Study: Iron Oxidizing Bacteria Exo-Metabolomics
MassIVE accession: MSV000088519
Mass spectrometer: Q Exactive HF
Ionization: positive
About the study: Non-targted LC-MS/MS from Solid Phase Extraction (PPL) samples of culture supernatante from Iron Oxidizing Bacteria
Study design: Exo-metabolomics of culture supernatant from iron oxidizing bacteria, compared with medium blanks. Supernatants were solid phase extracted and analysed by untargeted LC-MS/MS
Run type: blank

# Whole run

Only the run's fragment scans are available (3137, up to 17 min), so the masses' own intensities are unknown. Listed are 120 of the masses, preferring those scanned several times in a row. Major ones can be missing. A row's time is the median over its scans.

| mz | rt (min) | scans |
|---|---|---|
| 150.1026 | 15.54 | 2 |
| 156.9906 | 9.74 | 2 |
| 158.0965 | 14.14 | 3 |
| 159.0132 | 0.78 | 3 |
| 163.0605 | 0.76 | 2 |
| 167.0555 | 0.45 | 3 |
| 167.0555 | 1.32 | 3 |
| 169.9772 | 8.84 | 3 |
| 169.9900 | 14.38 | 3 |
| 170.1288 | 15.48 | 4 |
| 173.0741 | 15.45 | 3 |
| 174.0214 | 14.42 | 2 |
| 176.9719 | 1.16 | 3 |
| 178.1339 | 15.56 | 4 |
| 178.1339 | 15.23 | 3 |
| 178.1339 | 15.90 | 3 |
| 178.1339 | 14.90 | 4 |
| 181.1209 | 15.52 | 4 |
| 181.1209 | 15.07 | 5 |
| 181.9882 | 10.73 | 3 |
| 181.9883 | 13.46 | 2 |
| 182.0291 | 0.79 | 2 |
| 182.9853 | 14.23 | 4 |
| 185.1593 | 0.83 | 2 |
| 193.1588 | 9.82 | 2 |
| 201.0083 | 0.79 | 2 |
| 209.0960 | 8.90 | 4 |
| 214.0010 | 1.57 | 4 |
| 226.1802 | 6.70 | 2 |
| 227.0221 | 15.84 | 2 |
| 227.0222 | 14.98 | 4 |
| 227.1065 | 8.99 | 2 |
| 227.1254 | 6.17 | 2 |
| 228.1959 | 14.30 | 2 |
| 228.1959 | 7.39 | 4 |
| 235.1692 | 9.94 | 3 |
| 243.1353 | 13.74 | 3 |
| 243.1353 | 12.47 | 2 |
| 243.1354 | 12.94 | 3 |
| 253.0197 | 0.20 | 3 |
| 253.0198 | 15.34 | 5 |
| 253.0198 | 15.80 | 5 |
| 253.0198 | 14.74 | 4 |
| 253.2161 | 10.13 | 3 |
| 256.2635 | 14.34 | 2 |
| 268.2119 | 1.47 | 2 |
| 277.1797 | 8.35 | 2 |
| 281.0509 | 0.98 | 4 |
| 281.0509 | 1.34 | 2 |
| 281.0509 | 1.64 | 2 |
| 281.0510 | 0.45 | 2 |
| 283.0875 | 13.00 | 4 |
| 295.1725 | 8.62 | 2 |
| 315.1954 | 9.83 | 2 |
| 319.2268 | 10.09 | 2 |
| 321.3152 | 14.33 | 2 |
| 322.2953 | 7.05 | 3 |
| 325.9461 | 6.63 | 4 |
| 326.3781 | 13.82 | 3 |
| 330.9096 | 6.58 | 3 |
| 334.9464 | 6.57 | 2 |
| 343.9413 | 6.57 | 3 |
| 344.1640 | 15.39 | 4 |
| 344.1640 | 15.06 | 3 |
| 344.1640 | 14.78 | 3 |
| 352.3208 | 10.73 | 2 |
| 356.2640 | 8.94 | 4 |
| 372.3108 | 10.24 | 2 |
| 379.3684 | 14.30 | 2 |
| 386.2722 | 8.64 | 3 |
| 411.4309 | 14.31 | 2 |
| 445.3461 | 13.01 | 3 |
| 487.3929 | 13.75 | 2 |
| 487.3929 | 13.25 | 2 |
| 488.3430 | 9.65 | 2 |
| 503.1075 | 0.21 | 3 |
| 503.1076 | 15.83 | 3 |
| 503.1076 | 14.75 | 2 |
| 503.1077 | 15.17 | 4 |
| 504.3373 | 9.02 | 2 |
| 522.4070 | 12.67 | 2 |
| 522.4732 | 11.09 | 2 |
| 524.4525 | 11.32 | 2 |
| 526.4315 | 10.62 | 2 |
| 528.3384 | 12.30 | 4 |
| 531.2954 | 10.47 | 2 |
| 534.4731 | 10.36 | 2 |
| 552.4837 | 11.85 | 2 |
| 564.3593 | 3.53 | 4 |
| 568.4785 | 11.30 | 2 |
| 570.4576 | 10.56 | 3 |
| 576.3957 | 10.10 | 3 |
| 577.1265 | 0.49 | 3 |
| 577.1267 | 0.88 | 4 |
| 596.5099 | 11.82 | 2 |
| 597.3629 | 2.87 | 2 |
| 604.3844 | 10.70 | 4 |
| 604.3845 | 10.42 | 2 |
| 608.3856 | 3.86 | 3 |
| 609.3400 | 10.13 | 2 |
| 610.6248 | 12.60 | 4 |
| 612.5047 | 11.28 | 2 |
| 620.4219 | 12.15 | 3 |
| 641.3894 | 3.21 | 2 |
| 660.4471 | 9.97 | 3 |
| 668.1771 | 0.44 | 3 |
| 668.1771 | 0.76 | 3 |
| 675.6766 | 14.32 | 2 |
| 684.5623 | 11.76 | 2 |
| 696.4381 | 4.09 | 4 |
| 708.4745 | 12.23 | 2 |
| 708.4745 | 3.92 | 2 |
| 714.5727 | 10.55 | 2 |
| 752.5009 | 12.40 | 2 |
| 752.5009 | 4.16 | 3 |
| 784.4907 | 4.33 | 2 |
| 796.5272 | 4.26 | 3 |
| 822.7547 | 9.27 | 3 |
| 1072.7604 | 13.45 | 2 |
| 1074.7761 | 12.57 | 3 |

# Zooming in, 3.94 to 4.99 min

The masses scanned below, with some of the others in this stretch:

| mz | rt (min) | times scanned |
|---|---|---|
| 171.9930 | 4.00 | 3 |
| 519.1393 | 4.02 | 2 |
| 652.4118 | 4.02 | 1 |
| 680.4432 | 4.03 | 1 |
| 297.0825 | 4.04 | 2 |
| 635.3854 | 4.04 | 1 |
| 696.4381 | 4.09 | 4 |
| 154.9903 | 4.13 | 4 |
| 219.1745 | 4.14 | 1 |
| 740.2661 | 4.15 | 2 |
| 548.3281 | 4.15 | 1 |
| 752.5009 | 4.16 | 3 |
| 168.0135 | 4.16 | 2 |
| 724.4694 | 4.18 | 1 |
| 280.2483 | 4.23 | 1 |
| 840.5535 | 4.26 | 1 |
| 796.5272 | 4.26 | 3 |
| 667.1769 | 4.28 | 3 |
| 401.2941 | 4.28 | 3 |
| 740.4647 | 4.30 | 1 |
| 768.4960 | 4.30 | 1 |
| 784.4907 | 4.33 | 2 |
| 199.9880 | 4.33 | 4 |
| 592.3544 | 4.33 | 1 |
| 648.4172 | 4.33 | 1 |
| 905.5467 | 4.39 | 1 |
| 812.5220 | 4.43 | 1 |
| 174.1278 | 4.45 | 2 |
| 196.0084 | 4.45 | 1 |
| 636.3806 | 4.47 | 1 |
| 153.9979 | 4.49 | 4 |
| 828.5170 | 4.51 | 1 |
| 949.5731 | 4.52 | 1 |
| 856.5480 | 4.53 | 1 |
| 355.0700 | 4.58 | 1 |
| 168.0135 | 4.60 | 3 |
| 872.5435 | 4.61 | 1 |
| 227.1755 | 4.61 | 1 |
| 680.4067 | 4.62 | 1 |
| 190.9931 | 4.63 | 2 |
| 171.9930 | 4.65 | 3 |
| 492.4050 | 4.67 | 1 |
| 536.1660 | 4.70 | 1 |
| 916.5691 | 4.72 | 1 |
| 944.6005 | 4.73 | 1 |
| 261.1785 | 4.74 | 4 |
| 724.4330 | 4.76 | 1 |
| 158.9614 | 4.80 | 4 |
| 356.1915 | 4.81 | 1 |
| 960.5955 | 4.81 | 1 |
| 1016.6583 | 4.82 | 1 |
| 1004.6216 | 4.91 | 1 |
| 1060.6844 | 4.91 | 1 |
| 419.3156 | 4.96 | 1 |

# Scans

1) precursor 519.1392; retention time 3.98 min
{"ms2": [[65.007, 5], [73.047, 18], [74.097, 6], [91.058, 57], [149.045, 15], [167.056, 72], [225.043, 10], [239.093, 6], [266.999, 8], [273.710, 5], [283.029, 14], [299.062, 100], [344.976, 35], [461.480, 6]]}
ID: Likely siloxane background ion. Estimated probability 0.95.

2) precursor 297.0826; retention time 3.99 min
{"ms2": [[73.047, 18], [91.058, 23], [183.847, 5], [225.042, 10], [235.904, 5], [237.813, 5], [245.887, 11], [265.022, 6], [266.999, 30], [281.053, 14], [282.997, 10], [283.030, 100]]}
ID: Likely iron adduct ion: FeC10H25O4S+. Estimated probability 0.68.

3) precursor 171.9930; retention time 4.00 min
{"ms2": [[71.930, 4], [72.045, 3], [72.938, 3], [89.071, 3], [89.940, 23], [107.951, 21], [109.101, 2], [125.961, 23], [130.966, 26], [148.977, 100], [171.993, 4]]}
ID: Likely inorganic or metal-containing ion. Estimated probability 0.80.

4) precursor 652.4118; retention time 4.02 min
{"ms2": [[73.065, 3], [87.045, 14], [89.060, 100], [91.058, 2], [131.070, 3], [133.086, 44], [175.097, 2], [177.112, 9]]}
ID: C28H58O15, [M+NH4]+: HO-PEG14-OH or an isomer (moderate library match). C(COCCOCCOCCOCCOCCOCCO)OCCOCCOCCOCCOCCOCCOCCO.
Fragment ions: m/z 73.065 C4H9O+ | m/z 87.045 C4H7O2+ | m/z 89.060 C4H9O2+ | m/z 131.070 C6H11O3+ | m/z 133.086 C6H13O3+ | m/z 175.097 C8H15O4+ | m/z 177.112 C8H17O4+

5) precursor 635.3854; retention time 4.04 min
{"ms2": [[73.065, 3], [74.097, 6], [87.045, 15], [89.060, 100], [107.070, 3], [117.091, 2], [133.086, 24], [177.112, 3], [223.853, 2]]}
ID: Comes out with scan 4, and the two masses fit one molecule, C28H58O15, as [M+NH4]+ there and [M+H]+ here. [M+H]+ of C28H58O15, probably HO-PEG14-OH, OCCOCCOCCOCCOCCOCCOCCOCCOCCOCCOCCOCCOCCOCCO. Estimated probability 0.82. Likely class: Organooxygen compounds.
Chance of each structure for C28H58O15 [M+H]+: 0.82 HO-PEG14-OH, OCCOCCOCCOCCOCCOCCOCCOCCOCCOCCOCCOCCOCCOCCO | 0.18 not listed
Fragment ions: m/z 87.045 C4H7O2+ | m/z 89.060 C4H9O2+ (piece *CCOCCO) | m/z 133.086 C6H13O3+ (piece *CCOCCOCCO)

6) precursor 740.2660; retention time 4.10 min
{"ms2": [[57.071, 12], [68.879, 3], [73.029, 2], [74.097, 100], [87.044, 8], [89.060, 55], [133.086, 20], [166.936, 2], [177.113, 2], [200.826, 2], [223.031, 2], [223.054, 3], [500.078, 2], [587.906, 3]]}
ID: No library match. Formula: undetermined. Low-mass fragments fit 133.086 C6H13O3+, 89.060 C4H9O2+, 87.044 C4H7O2+, 74.097 C4H12N+. Possible markers: 133.086 (polyethylene glycol unit), 89.060 (polyethylene glycol unit).

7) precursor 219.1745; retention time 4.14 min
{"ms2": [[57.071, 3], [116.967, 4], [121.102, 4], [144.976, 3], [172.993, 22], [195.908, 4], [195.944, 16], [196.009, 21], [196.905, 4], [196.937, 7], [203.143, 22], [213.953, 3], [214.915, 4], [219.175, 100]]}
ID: The ion is C15H23O+.

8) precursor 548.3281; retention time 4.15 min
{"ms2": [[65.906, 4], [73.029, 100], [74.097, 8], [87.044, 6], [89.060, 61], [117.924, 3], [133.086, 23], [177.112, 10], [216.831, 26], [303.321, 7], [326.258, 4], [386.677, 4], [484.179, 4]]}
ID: C23H50NO13+; most likely C23H46O13 as [M+NH4]+. No structure assigned. Estimated probability 0.85. Likely class: Carboxylic acids and derivatives.
Chance of each structure for C23H46O13 [M+NH4]+: 0.20 O=COCCOCCOCCOCCOCCOCCOCCOCCOCCOCCOCCO (in silico) | 0.80 not listed
Fragment ions: m/z 73.029 C3H5O2+ | m/z 87.044 C4H7O2+ | m/z 89.060 C4H9O2+ | m/z 133.086 C6H13O3+ | m/z 177.112 C8H17O4+

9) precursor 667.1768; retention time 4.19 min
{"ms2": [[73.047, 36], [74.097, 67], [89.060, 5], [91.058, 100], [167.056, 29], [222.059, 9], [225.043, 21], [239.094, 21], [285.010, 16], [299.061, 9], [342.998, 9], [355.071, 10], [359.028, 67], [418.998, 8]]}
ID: Likely siloxane background ion. Estimated probability 0.95.

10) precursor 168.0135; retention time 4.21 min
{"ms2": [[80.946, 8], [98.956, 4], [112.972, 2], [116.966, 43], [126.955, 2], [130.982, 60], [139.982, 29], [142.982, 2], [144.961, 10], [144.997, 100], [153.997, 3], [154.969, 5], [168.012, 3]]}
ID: Likely inorganic or metal-containing ion. Estimated probability 0.80.

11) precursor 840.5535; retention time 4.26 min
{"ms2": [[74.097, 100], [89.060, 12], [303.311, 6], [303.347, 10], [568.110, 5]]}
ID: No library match. Formula: undetermined. Low-mass fragments fit 89.060 C4H9O2+, 74.097 C4H12N+.

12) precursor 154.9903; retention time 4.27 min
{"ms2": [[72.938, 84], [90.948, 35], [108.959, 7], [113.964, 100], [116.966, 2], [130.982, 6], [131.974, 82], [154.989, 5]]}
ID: Likely inorganic or metal-containing ion. Estimated probability 0.80.

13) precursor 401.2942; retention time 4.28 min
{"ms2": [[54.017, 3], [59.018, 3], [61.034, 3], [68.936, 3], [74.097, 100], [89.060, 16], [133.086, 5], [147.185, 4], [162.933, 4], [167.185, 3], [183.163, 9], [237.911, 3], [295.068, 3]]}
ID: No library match. Formula: undetermined. Low-mass fragments fit 89.060 C4H9O2+, 74.097 C4H12N+. Possible markers: 89.060 (polyethylene glycol unit).

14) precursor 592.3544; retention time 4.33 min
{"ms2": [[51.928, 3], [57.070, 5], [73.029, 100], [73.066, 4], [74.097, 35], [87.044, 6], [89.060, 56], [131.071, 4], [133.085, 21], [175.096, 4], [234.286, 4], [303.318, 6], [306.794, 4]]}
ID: The ion is C25H54NO14+. Estimated probability 0.98. Likely class: Carboxylic acids and derivatives.
Fragment ions: m/z 57.070 C4H9+ | m/z 73.029 C3H5O2+ | m/z 73.066 C4H9O+ | m/z 87.044 C4H7O2+ | m/z 89.060 C4H9O2+ | m/z 133.085 C6H13O3+

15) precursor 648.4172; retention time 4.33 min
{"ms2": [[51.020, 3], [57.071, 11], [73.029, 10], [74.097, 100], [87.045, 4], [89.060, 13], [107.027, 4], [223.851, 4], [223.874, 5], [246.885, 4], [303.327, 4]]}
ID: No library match. Candidate ion formulas, none certain: C29H62NO14+ 0.37. Low-mass fragments fit 89.060 C4H9O2+, 74.097 C4H12N+, 73.029 C3H5O2+.

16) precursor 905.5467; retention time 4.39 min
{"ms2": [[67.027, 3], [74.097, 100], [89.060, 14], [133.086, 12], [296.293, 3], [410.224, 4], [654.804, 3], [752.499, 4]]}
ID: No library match. Formula: undetermined. Low-mass fragments fit 89.060 C4H9O2+, 74.097 C4H12N+.

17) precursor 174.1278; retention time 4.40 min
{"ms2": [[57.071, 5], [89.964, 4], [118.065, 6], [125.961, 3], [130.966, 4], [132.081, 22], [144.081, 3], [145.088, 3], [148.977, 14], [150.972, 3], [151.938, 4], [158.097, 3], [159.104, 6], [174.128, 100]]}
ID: Tentatively 2,2,4-Trimethyl-1,2-dihydroquinoline, CC1=CC(C)(C)Nc2ccccc21 or a related isomer (C12H15N, [M+H]+). Estimated probability 0.65.
Chance of each structure for C12H15N [M+H]+: 0.38 2,2,4-Trimethyl-1,2-dihydroquinoline, CC1=CC(C)(C)Nc2ccccc21 | 0.62 not listed
Fragment ions: m/z 57.071 C4H9+ | m/z 118.065 C8H8N+ loss of C4H8 | m/z 132.081 C9H10N+ loss of C3H6 | m/z 144.081 C10H10N+ loss of C2H6 | m/z 145.088 C10H11N+• | m/z 158.097 C11H12N+ loss of CH4 | m/z 159.104 C11H13N+• | m/z 174.128 precursor

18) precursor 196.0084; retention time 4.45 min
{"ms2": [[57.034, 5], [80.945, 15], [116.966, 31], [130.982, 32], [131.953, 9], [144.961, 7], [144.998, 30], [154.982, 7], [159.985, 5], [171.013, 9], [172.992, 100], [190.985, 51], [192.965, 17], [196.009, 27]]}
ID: Likely inorganic or metal-containing ion. Estimated probability 0.80.

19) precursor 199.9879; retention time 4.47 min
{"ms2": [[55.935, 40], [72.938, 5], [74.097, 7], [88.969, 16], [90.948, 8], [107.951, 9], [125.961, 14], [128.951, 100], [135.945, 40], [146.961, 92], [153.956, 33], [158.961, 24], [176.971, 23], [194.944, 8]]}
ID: Likely inorganic or metal-containing ion. Estimated probability 0.80.

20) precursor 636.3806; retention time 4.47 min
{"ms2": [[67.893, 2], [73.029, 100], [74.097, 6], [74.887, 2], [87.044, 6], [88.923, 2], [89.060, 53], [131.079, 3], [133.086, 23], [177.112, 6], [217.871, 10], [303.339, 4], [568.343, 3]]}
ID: C27H58NO15+; most likely C27H54O15 as [M+NH4]+. No structure assigned. Estimated probability 0.96. Likely class: Carboxylic acids and derivatives.
Chance of each structure for C27H54O15 [M+NH4]+: 0.16 O=C(O)CCOCCOCCOCCOCCOCCOCCOCCOCCOCCOCCOCCOCCO | 0.11 O=COCCOCCOCCOCCOCCOCCOCCOCCOCCOCCOCCOCCOCCO (in silico) | 0.07 COC(=O)COCCOCCOCCOCCOCCOCCOCCOCCOCCOCCOCCOCCO | 0.66 not listed
Fragment ions: m/z 73.029 C3H5O2+ | m/z 87.044 C4H7O2+ | m/z 89.060 C4H9O2+ | m/z 133.086 C6H13O3+ | m/z 177.112 C8H17O4+

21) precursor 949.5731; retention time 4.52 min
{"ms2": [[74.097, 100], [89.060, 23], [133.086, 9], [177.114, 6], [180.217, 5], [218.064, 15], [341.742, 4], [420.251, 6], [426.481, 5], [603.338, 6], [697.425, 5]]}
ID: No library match. Formula: undetermined. Low-mass fragments fit 89.060 C4H9O2+, 74.097 C4H12N+. Possible markers: 89.060 (polyethylene glycol unit).

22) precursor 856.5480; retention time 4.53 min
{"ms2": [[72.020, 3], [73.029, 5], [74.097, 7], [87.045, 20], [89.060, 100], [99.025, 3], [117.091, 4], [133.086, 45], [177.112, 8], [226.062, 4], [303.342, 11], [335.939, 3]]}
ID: Tentative composition C38H82NO19+. Estimated probability 0.66. Likely class: Organooxygen compounds.
Chance of each structure for C38H78O19 [M+NH4]+: 0.08 CCC(CO)(COCCOCCOCCOCCOCCOCCOCCOCCO)COCCOCCOCCOCCOCCOCCOCCOCCO (in silico) | 0.04 OCCOCCOCCOCCOCCOCCOCCOCCOCCCCOCCOCCOCCOCCOCCOCCOCCOCCOCCO | 0.88 not listed
Fragment ions: m/z 73.029 C3H5O2+ | m/z 87.045 C4H7O2+ | m/z 89.060 C4H9O2+ | m/z 133.086 C6H13O3+ | m/z 177.112 C8H17O4+

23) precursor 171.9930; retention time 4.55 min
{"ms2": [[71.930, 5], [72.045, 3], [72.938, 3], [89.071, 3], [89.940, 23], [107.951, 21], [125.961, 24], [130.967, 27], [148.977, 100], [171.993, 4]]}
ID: Likely inorganic or metal-containing ion. Estimated probability 0.80.

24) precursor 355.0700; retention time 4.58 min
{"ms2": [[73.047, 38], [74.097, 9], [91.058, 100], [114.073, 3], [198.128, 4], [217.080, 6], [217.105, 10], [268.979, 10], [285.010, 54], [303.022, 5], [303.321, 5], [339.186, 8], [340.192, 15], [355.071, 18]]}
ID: Likely siloxane background ion. Estimated probability 0.95.

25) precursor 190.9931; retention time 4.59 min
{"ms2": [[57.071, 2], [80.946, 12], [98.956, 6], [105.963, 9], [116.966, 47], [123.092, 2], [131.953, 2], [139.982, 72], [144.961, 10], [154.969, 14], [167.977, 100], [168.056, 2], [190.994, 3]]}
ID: Likely inorganic or metal-containing ion. Estimated probability 0.80.

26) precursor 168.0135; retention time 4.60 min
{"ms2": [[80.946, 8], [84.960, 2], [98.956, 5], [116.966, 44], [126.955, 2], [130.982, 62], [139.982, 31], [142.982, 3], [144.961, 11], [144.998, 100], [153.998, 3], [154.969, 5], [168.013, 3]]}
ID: Likely inorganic or metal-containing ion. Estimated probability 0.80.

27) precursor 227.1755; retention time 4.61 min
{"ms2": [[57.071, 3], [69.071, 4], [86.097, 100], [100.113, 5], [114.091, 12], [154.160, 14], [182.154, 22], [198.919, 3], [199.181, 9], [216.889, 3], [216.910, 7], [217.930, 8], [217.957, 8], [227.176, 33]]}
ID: Tentatively Cyclo(L-leucyl-leucyl), CC(C)CC1NC(=O)C(CC(C)C)NC1=O or a related isomer (C12H22N2O2, [M+H]+). Estimated probability 0.52.
Chance of each structure for C12H22N2O2 [M+H]+: 0.37 Cyclo(L-leucyl-leucyl), CC(C)CC1NC(=O)C(CC(C)C)NC1=O | 0.04 Cyclo-(Leu-Ile), CCC(C)C1N=C(O)C(CC(C)C)N=C1O | 0.59 not listed
Fragment ions: m/z 86.097 C5H12N+ | m/z 100.113 C6H14N+ | m/z 114.091 C6H12NO+ | m/z 154.160 C10H20N+ loss of C2H3NO2 | m/z 182.154 C11H20NO+ loss of CH3NO | m/z 199.181 C11H23N2O+ loss of CO | m/z 227.176 precursor

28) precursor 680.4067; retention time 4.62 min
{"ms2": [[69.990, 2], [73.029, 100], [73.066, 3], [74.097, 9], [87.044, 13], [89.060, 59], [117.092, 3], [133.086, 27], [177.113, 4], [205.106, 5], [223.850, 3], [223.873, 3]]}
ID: C29H62NO16+; most likely C29H58O16 as [M+NH4]+. No structure assigned. Estimated probability 0.90.
Chance of each structure for C29H58O16 [M+NH4]+: 0.18 O=COCCOCCOCCOCCOCCOCCOCCOCCOCCOCCOCCOCCOCCOCCO (in silico) | 0.07 O=C(O)CCOCCOCCOCCOCCOCCOCCOCCOCCOCCOCCOCCOCCOCCO | 0.04 COC(=O)COCCOCCOCCOCCOCCOCCOCCOCCOCCOCCOCCOCCOCCO | 0.71 not listed
Fragment ions: m/z 73.029 C3H5O2+ | m/z 87.044 C4H7O2+ | m/z 89.060 C4H9O2+ | m/z 133.086 C6H13O3+ | m/z 177.113 C8H17O4+

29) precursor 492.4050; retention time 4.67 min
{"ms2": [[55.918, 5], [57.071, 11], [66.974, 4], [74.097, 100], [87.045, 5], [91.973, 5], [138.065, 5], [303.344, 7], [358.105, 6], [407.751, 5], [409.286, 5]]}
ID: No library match. Candidate ion formulas, none certain: C30H54NO4+ 0.78. The first would be C30H53NO4 as [M+H]+. Under C30H54NO4+: fragments: 87.045 C4H7O2+, 74.097 C4H12N+, 57.071 C4H9+.

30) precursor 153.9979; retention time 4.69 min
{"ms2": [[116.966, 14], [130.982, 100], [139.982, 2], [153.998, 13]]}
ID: Likely inorganic or metal-containing ion. Estimated probability 0.80.

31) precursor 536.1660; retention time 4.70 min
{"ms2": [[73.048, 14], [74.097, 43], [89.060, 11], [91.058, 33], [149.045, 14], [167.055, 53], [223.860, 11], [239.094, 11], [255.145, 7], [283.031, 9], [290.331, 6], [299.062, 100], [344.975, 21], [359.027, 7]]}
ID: Likely siloxane background ion. Estimated probability 0.95.

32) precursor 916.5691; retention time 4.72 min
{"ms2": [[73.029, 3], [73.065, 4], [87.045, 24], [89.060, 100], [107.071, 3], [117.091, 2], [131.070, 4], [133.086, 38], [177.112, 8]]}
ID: [M+NH4]+ of C40H82O21, probably OCCOCCOCCOCCOCCOCCOCCOCCOCCOCCOCCOCCOCCOCCOCCOCCOCCOCCOCCOCCO. Estimated probability 0.77. Likely class: Organooxygen compounds.
Chance of each structure for C40H82O21 [M+NH4]+: 0.77 OCCOCCOCCOCCOCCOCCOCCOCCOCCOCCOCCOCCOCCOCCOCCOCCOCCOCCOCCOCCO | 0.23 not listed
Fragment ions: m/z 73.065 C4H9O+ | m/z 87.045 C4H7O2+ | m/z 89.060 C4H9O2+ (piece *CCOCCO) | m/z 131.070 C6H11O3+ | m/z 133.086 C6H13O3+ (piece *CCOCCOCCO) | m/z 177.112 C8H17O4+ (piece *CCOCCOCCOCCO)

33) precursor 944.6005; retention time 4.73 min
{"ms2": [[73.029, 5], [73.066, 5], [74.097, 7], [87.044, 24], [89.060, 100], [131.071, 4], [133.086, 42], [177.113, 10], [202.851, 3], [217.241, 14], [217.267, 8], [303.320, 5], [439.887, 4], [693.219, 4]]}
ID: Tentative composition C42H90NO21+. Estimated probability 0.61.
Fragment ions: m/z 73.029 C3H5O2+ | m/z 73.066 C4H9O+ | m/z 87.044 C4H7O2+ | m/z 89.060 C4H9O2+ | m/z 133.086 C6H13O3+ | m/z 177.113 C8H17O4+

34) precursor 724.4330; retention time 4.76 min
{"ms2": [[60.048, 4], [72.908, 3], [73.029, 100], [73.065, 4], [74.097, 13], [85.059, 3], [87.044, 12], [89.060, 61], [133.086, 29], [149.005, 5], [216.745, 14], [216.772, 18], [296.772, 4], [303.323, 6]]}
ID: C31H66NO17+; most likely C31H62O17 as [M+NH4]+. No structure assigned. Estimated probability 0.79. Likely class: Carboxylic acids and derivatives.
Chance of each structure for C31H62O17 [M+NH4]+: 0.15 O=C(O)CCOCCOCCOCCOCCOCCOCCOCCOCCOCCOCCOCCOCCOCCOCCO | 0.10 O=COCCOCCOCCOCCOCCOCCOCCOCCOCCOCCOCCOCCOCCOCCOCCO (in silico) | 0.08 COC(=O)COCCOCCOCCOCCOCCOCCOCCOCCOCCOCCOCCOCCOCCOCCO | 0.67 not listed
Fragment ions: m/z 73.029 C3H5O2+ | m/z 73.065 C4H9O+ | m/z 87.044 C4H7O2+ | m/z 89.060 C4H9O2+ | m/z 133.086 C6H13O3+

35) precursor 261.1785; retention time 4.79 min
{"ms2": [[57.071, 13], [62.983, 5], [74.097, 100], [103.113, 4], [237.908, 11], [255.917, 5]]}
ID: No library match. Formula: undetermined. Low-mass fragments fit 74.097 C4H12N+, 57.071 C4H9+.

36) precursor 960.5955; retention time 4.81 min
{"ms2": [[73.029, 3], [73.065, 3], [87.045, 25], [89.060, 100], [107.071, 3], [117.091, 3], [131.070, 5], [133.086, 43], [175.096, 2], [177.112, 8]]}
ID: [M+NH4]+ of C42H86O22, probably OCCOCCOCCOCCOCCOCCOCCOCCOCCOCCOCCOCCOCCOCCOCCOCCOCCOCCOCCOCCOCCO. Estimated probability 0.77. Likely class: Organooxygen compounds.
Chance of each structure for C42H86O22 [M+NH4]+: 0.77 OCCOCCOCCOCCOCCOCCOCCOCCOCCOCCOCCOCCOCCOCCOCCOCCOCCOCCOCCOCCOCCO | 0.23 not listed
Fragment ions: m/z 87.045 C4H7O2+ | m/z 89.060 C4H9O2+ (piece *CCOCCO) | m/z 131.070 C6H11O3+ | m/z 133.086 C6H13O3+ (piece *CCOCCOCCO) | m/z 177.112 C8H17O4+ (piece *CCOCCOCCOCCO)

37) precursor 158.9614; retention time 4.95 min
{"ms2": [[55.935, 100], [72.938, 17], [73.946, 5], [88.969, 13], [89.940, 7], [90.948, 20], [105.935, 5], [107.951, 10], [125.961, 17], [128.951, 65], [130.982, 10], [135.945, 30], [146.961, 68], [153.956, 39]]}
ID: Likely salt cluster ion. Estimated probability 0.80.

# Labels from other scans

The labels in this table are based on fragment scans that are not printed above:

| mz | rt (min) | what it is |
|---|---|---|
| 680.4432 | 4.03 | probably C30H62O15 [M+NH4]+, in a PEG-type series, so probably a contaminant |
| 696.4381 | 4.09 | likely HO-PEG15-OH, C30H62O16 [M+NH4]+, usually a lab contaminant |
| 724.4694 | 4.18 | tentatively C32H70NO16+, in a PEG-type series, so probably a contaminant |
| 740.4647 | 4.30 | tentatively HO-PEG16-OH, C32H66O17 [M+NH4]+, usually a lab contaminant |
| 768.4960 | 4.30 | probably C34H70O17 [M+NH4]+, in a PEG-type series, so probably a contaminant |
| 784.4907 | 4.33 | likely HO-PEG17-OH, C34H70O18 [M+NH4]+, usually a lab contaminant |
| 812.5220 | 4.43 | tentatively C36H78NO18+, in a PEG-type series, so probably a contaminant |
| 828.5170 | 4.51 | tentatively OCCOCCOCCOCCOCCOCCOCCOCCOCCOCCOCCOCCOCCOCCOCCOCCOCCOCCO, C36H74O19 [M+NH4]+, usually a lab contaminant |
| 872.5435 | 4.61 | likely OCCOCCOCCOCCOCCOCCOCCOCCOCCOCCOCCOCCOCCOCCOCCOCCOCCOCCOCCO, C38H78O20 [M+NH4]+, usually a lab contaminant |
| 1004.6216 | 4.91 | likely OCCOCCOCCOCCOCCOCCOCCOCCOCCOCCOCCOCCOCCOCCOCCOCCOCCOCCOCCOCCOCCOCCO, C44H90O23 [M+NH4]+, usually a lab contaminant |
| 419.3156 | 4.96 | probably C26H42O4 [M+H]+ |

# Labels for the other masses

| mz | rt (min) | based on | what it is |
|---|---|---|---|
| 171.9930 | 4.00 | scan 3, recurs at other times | probably an inorganic or metal-containing ion (perhaps background, or a peak's tail) |
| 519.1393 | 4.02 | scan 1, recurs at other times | probably a siloxane background ion (perhaps background, or a peak's tail) |
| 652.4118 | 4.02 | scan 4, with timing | probably [M+NH4]+ of the molecule that gives 635.3854 (likely HO-PEG14-OH), usually a lab contaminant |
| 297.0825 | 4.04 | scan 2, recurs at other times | probably an iron adduct ion (perhaps background, or a peak's tail) |
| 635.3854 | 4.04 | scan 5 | likely HO-PEG14-OH, C28H58O15 [M+H]+, usually a lab contaminant |
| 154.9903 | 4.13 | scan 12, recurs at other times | probably an inorganic or metal-containing ion (perhaps background, or a peak's tail) |
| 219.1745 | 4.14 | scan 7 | probably C15H23O+ |
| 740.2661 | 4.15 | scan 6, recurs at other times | unlabelled (perhaps background, or a peak's tail) |
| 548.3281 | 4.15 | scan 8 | probably C23H46O13 [M+NH4]+, in a PEG-type series, so probably a contaminant |
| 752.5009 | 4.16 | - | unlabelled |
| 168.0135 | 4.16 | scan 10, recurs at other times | probably an inorganic or metal-containing ion (perhaps background, or a peak's tail) |
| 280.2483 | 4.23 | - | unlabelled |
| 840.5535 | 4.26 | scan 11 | unlabelled |
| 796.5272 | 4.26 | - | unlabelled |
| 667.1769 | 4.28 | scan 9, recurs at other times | probably a siloxane background ion (perhaps background, or a peak's tail) |
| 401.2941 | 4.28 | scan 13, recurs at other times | unlabelled (perhaps background, or a peak's tail) |
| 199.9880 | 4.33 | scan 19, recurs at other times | probably an inorganic or metal-containing ion (perhaps background, or a peak's tail) |
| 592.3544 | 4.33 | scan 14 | C25H54NO14+, in a PEG-type series, so probably a contaminant |
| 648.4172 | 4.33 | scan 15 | unlabelled |
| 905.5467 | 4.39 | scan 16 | unlabelled |
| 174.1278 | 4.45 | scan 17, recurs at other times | tentatively 2,2,4-Trimethyl-1,2-dihydroquinoline or an isomer, C12H15N [M+H]+, usually a lab contaminant (perhaps background, or a peak's tail) |
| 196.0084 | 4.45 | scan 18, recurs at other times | probably an inorganic or metal-containing ion (perhaps background, or a peak's tail) |
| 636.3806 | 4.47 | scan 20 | probably C27H54O15 [M+NH4]+, in a PEG-type series, so probably a contaminant |
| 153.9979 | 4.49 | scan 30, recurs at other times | probably an inorganic or metal-containing ion (perhaps background, or a peak's tail) |
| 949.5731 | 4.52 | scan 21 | unlabelled |
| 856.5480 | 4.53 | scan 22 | tentatively C38H82NO19+, in a PEG-type series, so probably a contaminant |
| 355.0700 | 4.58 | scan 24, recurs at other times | probably a siloxane background ion (perhaps background, or a peak's tail) |
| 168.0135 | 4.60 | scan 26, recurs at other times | probably an inorganic or metal-containing ion (perhaps background, or a peak's tail) |
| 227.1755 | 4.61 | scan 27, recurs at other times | tentatively Cyclo(L-leucyl-leucyl) or an isomer, C12H22N2O2 [M+H]+ (perhaps background, or a peak's tail) |
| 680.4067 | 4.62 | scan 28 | probably C29H58O16 [M+NH4]+, in a PEG-type series, so probably a contaminant |
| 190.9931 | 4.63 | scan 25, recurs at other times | probably an inorganic or metal-containing ion (perhaps background, or a peak's tail) |
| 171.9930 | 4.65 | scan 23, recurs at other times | probably an inorganic or metal-containing ion (perhaps background, or a peak's tail) |
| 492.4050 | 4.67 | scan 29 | unlabelled |
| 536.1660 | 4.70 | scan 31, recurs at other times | probably a siloxane background ion (perhaps background, or a peak's tail) |
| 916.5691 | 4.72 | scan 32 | likely OCCOCCOCCOCCOCCOCCOCCOCCOCCOCCOCCOCCOCCOCCOCCOCCOCCOCCOCCOCCO, C40H82O21 [M+NH4]+, usually a lab contaminant |
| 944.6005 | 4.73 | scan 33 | tentatively C42H90NO21+ |
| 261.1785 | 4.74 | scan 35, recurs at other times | unlabelled (perhaps background, or a peak's tail) |
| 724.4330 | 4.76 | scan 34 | probably C31H62O17 [M+NH4]+, in a PEG-type series, so probably a contaminant |
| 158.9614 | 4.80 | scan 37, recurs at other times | probably a salt cluster ion (perhaps background, or a peak's tail) |
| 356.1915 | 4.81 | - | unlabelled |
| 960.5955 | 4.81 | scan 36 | likely OCCOCCOCCOCCOCCOCCOCCOCCOCCOCCOCCOCCOCCOCCOCCOCCOCCOCCOCCOCCOCCO, C42H86O22 [M+NH4]+, usually a lab contaminant |
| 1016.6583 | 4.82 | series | likely a PEG-type polymer or detergent, in a series 44.026 Da apart in neutral mass |
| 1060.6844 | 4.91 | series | likely a PEG-type polymer or detergent, in a series 44.026 Da apart in neutral mass |

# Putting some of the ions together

- At 4.04 min, 2 masses probably come from one molecule, likely HO-PEG14-OH (C28H58O15), usually a lab contaminant: 635.3854 [M+H]+ and 652.4118 [M+NH4]+.